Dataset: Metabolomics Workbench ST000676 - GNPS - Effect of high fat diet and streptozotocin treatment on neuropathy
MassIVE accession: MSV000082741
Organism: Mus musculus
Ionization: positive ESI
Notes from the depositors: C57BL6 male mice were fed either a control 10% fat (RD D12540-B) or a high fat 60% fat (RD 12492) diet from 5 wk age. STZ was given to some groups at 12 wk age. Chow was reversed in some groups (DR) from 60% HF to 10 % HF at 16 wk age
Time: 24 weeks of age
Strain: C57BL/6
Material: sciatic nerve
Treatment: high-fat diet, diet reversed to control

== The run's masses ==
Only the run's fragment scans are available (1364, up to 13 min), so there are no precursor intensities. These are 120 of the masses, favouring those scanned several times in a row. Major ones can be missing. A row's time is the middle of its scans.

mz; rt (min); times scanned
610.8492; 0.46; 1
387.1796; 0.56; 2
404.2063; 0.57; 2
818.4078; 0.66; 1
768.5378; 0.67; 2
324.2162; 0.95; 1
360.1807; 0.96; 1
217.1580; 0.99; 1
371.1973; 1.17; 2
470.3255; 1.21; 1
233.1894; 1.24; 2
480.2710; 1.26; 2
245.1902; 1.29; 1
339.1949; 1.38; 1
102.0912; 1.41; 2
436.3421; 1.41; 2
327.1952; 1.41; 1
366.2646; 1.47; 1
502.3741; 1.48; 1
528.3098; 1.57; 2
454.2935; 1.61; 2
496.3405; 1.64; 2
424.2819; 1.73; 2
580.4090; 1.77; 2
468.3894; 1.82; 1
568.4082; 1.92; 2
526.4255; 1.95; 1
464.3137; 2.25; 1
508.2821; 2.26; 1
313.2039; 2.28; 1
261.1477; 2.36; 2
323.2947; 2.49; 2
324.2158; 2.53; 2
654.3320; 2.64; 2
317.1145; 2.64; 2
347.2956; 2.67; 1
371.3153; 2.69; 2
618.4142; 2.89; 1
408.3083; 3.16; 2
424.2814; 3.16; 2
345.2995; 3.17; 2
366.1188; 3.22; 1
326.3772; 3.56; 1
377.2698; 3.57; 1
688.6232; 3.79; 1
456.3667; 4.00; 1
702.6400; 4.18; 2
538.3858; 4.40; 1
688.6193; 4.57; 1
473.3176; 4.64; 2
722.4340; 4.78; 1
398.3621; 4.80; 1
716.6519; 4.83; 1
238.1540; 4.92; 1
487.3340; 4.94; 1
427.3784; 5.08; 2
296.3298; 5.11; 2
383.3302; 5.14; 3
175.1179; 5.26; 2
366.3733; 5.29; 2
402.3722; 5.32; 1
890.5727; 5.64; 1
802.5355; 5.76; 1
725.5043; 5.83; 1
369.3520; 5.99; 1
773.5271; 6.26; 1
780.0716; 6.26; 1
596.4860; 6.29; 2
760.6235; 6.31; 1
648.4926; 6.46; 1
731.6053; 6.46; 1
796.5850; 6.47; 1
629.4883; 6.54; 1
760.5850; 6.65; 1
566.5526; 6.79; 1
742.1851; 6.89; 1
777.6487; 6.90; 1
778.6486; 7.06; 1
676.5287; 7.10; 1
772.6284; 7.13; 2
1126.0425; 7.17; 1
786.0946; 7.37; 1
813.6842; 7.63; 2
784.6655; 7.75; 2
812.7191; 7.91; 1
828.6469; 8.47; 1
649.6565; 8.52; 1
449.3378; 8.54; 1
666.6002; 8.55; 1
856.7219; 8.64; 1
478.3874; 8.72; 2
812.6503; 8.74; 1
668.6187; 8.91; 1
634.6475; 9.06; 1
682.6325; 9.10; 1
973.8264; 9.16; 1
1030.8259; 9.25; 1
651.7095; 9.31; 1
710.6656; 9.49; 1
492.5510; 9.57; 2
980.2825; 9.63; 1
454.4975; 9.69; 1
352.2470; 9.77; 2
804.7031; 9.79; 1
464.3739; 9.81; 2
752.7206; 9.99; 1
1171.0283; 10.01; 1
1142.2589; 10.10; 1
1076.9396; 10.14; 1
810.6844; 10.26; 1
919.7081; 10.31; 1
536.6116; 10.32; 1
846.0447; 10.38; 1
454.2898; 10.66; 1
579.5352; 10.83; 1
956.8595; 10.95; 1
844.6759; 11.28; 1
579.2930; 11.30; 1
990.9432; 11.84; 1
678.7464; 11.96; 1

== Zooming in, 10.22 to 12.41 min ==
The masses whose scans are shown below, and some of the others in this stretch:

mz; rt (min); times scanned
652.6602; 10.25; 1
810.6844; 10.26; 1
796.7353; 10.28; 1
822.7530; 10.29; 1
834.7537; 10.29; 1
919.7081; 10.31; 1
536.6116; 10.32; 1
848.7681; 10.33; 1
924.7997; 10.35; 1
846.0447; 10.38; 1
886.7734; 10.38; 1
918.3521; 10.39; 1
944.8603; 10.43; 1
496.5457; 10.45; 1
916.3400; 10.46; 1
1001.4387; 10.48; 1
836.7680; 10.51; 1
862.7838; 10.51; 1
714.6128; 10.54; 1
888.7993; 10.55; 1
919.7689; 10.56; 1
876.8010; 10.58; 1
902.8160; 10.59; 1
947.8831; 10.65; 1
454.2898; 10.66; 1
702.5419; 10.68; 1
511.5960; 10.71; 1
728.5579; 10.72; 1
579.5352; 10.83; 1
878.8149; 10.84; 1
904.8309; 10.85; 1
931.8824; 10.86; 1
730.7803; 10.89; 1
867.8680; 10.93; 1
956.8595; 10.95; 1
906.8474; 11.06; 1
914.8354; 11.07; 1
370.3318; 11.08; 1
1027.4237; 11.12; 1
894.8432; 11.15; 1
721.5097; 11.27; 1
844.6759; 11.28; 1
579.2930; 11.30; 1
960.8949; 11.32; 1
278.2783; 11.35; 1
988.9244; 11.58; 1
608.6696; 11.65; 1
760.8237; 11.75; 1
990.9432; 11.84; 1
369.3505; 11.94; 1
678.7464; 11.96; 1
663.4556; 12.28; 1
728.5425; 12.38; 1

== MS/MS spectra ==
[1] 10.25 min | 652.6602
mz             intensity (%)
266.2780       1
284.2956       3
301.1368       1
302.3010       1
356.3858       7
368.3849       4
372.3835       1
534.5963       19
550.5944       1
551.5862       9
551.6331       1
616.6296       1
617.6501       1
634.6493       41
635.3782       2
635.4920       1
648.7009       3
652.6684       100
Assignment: Precursor loses H2O to 634.6493. Tentative formulas, best first: C42H86NO3+, score 0.96. The first would be C42H85NO3 as [M+H]+. Under C42H86NO3+: fragment formulas: 634.6493 C42H84NO2+, 534.5963 C37H76N+, 356.3858 C23H50NO+, 284.2956 C18H38NO+. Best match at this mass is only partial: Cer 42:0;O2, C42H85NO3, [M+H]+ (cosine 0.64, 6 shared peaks).

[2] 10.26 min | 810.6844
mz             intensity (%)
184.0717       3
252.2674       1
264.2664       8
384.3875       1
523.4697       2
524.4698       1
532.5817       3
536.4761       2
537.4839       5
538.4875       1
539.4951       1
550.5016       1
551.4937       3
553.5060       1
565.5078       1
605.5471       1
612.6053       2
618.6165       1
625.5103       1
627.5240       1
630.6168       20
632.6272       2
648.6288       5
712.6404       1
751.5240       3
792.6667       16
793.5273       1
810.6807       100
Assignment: Lipid: HexCer 18:1;O2/24:1 (C48H91NO8, [M+H]+). Double-bond positions are not determined.
Peak assignments:
  252.2674 = C17H34N+
  264.2664 = C18H34N+
  523.4697 = C33H63O4+
  532.5817 = C37H74N+
  537.4839 = C34H65O4+
  605.5471 = C39H73O4+
  612.6053 = C42H78NO+
  618.6165 = C41H80NO2+
  630.6168 = C42H80NO2+
  632.6272 = C46H80+•
  648.6288 = C42H82NO3+
  792.6667 = C48H90NO7+ (loss of H2O)
  810.6807 = C48H92NO8+ (precursor)

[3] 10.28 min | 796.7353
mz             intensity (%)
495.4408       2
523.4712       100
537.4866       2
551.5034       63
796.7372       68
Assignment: Lipid: TG 46:0 (C49H94O6, [M+NH4]+). Sum composition; the individual chains are not resolved.
Peak assignments:
  523.4712 = C33H63O4+
  551.5034 = C35H67O4+
  796.7372 = C49H98NO6+ (precursor)

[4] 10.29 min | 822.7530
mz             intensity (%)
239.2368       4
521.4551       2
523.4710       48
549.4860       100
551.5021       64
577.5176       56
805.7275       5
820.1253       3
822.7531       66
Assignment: triacylglycerol; TG 48:1; C51H96O6; [M+NH4]+.
Peak assignments:
  523.4710 = C33H63O4+
  549.4860 = C35H65O4+
  551.5021 = C35H67O4+
  577.5176 = C37H69O4+
  805.7275 = C51H97O6+ (loss of NH3)
  822.7531 = C51H100NO6+ (precursor)

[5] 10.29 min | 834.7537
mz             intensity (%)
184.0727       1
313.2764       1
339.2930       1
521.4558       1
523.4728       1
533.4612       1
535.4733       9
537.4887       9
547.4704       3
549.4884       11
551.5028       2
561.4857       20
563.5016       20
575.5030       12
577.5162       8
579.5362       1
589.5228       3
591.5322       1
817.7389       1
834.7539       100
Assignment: triacylglycerol; TG 49:2; C52H96O6; [M+NH4]+. Sum composition; the individual chains are not resolved.
Peak assignments:
  523.4728 = C33H63O4+
  535.4733 = C34H63O4+
  537.4887 = C34H65O4+
  547.4704 = C35H63O4+
  549.4884 = C35H65O4+
  551.5028 = C35H67O4+
  561.4857 = C36H65O4+
  563.5016 = C36H67O4+
  575.5030 = C37H67O4+
  577.5162 = C37H69O4+
  591.5322 = C38H71O4+
  834.7539 = C52H100NO6+ (precursor)

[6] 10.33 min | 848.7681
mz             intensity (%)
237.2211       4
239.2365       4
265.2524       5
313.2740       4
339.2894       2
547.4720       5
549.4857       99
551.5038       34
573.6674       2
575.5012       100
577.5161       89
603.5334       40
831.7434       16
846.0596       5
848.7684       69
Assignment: Lipid: TG 50:2 (C53H98O6, [M+NH4]+).
Peak assignments:
  265.2524 = C18H33O+
  547.4720 = C35H63O4+
  549.4857 = C35H65O4+
  551.5038 = C35H67O4+
  575.5012 = C37H67O4+
  577.5161 = C37H69O4+
  603.5334 = C39H71O4+
  831.7434 = C53H99O6+ (loss of NH3)
  848.7684 = C53H102NO6+ (precursor)

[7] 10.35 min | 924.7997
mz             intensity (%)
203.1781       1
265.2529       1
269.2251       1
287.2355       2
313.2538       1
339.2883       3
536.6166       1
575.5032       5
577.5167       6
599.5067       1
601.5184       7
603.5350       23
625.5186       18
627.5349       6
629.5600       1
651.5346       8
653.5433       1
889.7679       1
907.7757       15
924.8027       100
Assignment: [M+NH4]+ of TG 56:6, C59H102O6 (rule-based lipid annotation).
Peak assignments:
  287.2355 = C20H31O+
  339.2883 = C21H39O3+
  575.5032 = C37H67O4+
  577.5167 = C37H69O4+
  601.5184 = C39H69O4+
  603.5350 = C39H71O4+
  625.5186 = C41H69O4+
  627.5349 = C41H71O4+
  651.5346 = C43H71O4+
  889.7679 = C59H101O5+ (loss of H2O + NH3)
  907.7757 = C59H103O6+ (loss of NH3)
  924.8027 = C59H106NO6+ (precursor)

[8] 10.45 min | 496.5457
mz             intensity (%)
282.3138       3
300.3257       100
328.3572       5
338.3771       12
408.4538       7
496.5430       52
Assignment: The ion is C33H70NO+.
Peak assignments:
  300.3257 = C19H42NO+
  328.3572 = C21H46NO+
  338.3771 = C23H48N+
  408.4538 = C28H58N+ (loss of C5H12O)
  496.5430 = C33H70NO+ (precursor)

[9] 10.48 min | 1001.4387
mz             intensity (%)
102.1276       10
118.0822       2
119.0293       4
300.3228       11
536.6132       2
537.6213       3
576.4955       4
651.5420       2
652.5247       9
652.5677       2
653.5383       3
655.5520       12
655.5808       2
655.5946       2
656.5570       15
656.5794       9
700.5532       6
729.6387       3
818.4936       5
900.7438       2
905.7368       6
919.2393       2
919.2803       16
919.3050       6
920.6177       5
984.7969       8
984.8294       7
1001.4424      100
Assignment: Low-mass fragments fit 102.1276 C6H16N+. No formula scored well. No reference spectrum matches.

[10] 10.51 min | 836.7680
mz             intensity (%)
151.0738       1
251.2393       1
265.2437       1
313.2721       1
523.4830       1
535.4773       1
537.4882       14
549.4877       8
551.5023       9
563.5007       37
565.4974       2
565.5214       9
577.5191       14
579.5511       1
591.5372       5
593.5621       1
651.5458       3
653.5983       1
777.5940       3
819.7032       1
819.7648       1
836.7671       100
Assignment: [M+NH4]+ of TG 49:1, C52H98O6 (rule-based lipid annotation).
Peak assignments:
  537.4882 = C34H65O4+
  549.4877 = C35H65O4+
  551.5023 = C35H67O4+
  563.5007 = C36H67O4+
  577.5191 = C37H69O4+
  836.7671 = C52H102NO6+ (precursor)

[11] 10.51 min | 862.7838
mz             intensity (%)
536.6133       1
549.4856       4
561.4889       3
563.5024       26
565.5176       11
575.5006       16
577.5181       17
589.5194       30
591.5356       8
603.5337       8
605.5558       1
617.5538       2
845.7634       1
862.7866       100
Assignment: triacylglycerol; TG 51:2; C54H100O6; [M+NH4]+. Sum composition; the individual chains are not resolved.
Peak assignments:
  549.4856 = C35H65O4+
  561.4889 = C36H65O4+
  563.5024 = C36H67O4+
  565.5176 = C36H69O4+
  575.5006 = C37H67O4+
  577.5181 = C37H69O4+
  589.5194 = C38H69O4+
  591.5356 = C38H71O4+
  603.5337 = C39H71O4+
  862.7866 = C54H104NO6+ (precursor)

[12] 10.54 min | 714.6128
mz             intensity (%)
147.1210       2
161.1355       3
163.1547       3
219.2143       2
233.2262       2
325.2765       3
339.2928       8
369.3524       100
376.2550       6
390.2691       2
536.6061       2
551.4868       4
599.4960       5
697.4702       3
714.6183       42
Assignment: Tentatively the lipid CE 22:6 (C49H76O2, [M+NH4]+). A better scan would help confirm this.
Peak assignments:
  369.3524 = C27H45+
  714.6183 = C49H80NO2+ (precursor)

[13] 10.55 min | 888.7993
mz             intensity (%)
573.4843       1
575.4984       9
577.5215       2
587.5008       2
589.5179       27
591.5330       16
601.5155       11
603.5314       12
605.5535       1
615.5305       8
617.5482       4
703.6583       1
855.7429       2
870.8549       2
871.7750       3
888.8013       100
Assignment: triacylglycerol; TG 53:3; C56H102O6; [M+NH4]+. Sum composition; the individual chains are not resolved.
Peak assignments:
  575.4984 = C37H67O4+
  587.5008 = C38H67O4+
  589.5179 = C38H69O4+
  591.5330 = C38H71O4+
  601.5155 = C39H69O4+
  603.5314 = C39H71O4+
  615.5305 = C40H71O4+
  617.5482 = C40H73O4+
  871.7750 = C56H103O6+ (loss of NH3)
  888.8013 = C56H106NO6+ (precursor)

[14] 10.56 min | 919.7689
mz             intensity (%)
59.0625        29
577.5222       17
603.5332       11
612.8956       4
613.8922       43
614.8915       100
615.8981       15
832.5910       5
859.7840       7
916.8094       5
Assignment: Ion formula probably C58H104NaO6+. This ion alone may not settle the call.

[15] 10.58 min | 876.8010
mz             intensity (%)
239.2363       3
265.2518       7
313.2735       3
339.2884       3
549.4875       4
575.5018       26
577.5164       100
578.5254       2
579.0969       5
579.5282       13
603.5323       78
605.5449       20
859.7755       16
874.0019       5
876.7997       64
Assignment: [M+NH4]+ of TG 52:2, C55H102O6 (rule-based lipid annotation).
Peak assignments:
  265.2518 = C18H33O+
  575.5018 = C37H67O4+
  577.5164 = C37H69O4+
  603.5323 = C39H71O4+
  859.7755 = C55H103O6+ (loss of NH3)
  876.7997 = C55H106NO6+ (precursor)

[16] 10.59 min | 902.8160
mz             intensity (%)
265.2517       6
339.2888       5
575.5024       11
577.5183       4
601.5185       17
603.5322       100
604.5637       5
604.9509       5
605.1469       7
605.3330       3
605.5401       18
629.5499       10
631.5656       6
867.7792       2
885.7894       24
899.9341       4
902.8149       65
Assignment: Level 3: TG 54:3 | C57H104O6 | [M+NH4]+. Sum composition; the individual chains are not resolved.
Peak assignments:
  265.2517 = C18H33O+
  339.2888 = C21H39O3+
  575.5024 = C37H67O4+
  577.5183 = C37H69O4+
  601.5185 = C39H69O4+
  603.5322 = C39H71O4+
  604.5637 = C39H74NO3+
  605.5401 = C38H71NO4+•
  629.5499 = C41H73O4+
  631.5656 = C41H75O4+
  885.7894 = C57H105O6+ (loss of NH3)
  902.8149 = C57H108NO6+ (precursor)

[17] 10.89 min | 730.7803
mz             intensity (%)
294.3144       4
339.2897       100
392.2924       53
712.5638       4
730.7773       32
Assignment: Tentative formulas, best first: C50H100NO+, score 0.77. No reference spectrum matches.

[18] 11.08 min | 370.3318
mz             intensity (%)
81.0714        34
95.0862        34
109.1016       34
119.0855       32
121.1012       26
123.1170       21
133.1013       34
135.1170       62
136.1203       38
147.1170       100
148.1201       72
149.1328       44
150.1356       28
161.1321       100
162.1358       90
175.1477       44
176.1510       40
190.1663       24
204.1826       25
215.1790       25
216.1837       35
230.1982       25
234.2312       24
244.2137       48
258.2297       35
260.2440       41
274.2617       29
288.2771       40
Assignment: Ion formula probably C22H44NO3+. The call may need more than this one scan.

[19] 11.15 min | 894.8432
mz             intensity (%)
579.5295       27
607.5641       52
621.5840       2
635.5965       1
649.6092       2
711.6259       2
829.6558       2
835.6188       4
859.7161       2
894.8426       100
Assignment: Lipid: TG 53:0 (C56H108O6, [M+NH4]+).
Peak assignments:
  607.5641 = C39H75O4+
  894.8426 = C56H112NO6+ (precursor)

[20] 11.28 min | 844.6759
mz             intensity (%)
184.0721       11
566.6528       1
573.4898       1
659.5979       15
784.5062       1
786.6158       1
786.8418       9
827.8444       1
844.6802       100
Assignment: Fragments are those of a phosphatidylcholine. Mass fits PC 40:1, C48H94NO8P, as [M+H]+. Sum composition; the individual chains are not resolved.
Peak assignments:
  184.0721 = C5H15NO4P+
  659.5979 = C43H79O4+
  844.6802 = C48H95NO8P+ (precursor)

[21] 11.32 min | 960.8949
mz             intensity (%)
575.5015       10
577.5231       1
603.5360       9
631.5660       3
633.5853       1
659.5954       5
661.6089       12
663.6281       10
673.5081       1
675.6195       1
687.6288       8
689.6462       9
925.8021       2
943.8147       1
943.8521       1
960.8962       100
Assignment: Lipid: TG 58:2 (C61H114O6, [M+NH4]+).
Peak assignments:
  575.5015 = C37H67O4+
  603.5360 = C39H71O4+
  631.5660 = C41H75O4+
  659.5954 = C43H79O4+
  661.6089 = C43H81O4+
  663.6281 = C43H83O4+
  687.6288 = C45H83O4+
  689.6462 = C45H85O4+
  960.8962 = C61H118NO6+ (precursor)

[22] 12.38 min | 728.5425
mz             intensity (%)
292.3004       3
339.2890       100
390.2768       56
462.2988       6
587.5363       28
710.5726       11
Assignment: Tentative formulas, best first: C44H74NO7+, score 0.09. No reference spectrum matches.

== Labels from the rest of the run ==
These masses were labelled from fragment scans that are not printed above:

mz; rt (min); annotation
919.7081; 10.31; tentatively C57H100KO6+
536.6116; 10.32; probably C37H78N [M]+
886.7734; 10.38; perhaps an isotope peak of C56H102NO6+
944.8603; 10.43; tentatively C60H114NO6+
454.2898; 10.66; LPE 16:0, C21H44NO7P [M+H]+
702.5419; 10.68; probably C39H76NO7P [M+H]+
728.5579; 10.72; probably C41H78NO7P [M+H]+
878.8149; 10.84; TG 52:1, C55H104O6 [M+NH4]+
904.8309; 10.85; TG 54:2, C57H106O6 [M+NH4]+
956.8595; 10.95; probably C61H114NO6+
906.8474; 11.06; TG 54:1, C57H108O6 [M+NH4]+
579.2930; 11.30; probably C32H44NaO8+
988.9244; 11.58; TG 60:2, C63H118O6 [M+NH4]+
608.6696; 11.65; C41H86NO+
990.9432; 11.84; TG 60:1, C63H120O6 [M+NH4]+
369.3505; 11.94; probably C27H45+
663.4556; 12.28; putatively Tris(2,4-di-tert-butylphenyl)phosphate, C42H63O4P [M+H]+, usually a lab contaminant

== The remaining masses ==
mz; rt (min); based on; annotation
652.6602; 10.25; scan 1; unknown
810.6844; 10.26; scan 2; HexCer 18:1;O2/24:1, C48H91NO8 [M+H]+
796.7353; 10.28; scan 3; TG 46:0, C49H94O6 [M+NH4]+
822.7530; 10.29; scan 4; TG 48:1, C51H96O6 [M+NH4]+
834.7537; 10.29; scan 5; TG 49:2, C52H96O6 [M+NH4]+
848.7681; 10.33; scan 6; TG 50:2, C53H98O6 [M+NH4]+
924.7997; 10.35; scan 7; TG 56:6, C59H102O6 [M+NH4]+
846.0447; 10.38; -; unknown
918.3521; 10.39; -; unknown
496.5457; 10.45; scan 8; C33H70NO+
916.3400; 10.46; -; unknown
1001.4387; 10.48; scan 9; unknown
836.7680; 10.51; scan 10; TG 49:1, C52H98O6 [M+NH4]+
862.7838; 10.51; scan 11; TG 51:2, C54H100O6 [M+NH4]+
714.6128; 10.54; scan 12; tentatively CE 22:6, C49H76O2 [M+NH4]+
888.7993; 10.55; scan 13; TG 53:3, C56H102O6 [M+NH4]+
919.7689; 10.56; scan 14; tentatively C58H104NaO6+
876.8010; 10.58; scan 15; TG 52:2, C55H102O6 [M+NH4]+
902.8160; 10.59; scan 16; TG 54:3, C57H104O6 [M+NH4]+
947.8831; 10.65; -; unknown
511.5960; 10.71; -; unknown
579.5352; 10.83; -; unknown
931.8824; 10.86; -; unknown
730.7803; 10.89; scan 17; unknown
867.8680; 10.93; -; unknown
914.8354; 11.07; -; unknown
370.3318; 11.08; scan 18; tentatively C22H44NO3+
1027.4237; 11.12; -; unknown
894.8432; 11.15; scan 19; TG 53:0, C56H108O6 [M+NH4]+
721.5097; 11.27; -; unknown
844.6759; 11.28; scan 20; PC 40:1, C48H94NO8P [M+H]+
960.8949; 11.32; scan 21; TG 58:2, C61H114O6 [M+NH4]+
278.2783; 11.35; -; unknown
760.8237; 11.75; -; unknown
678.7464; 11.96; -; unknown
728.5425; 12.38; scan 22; unknown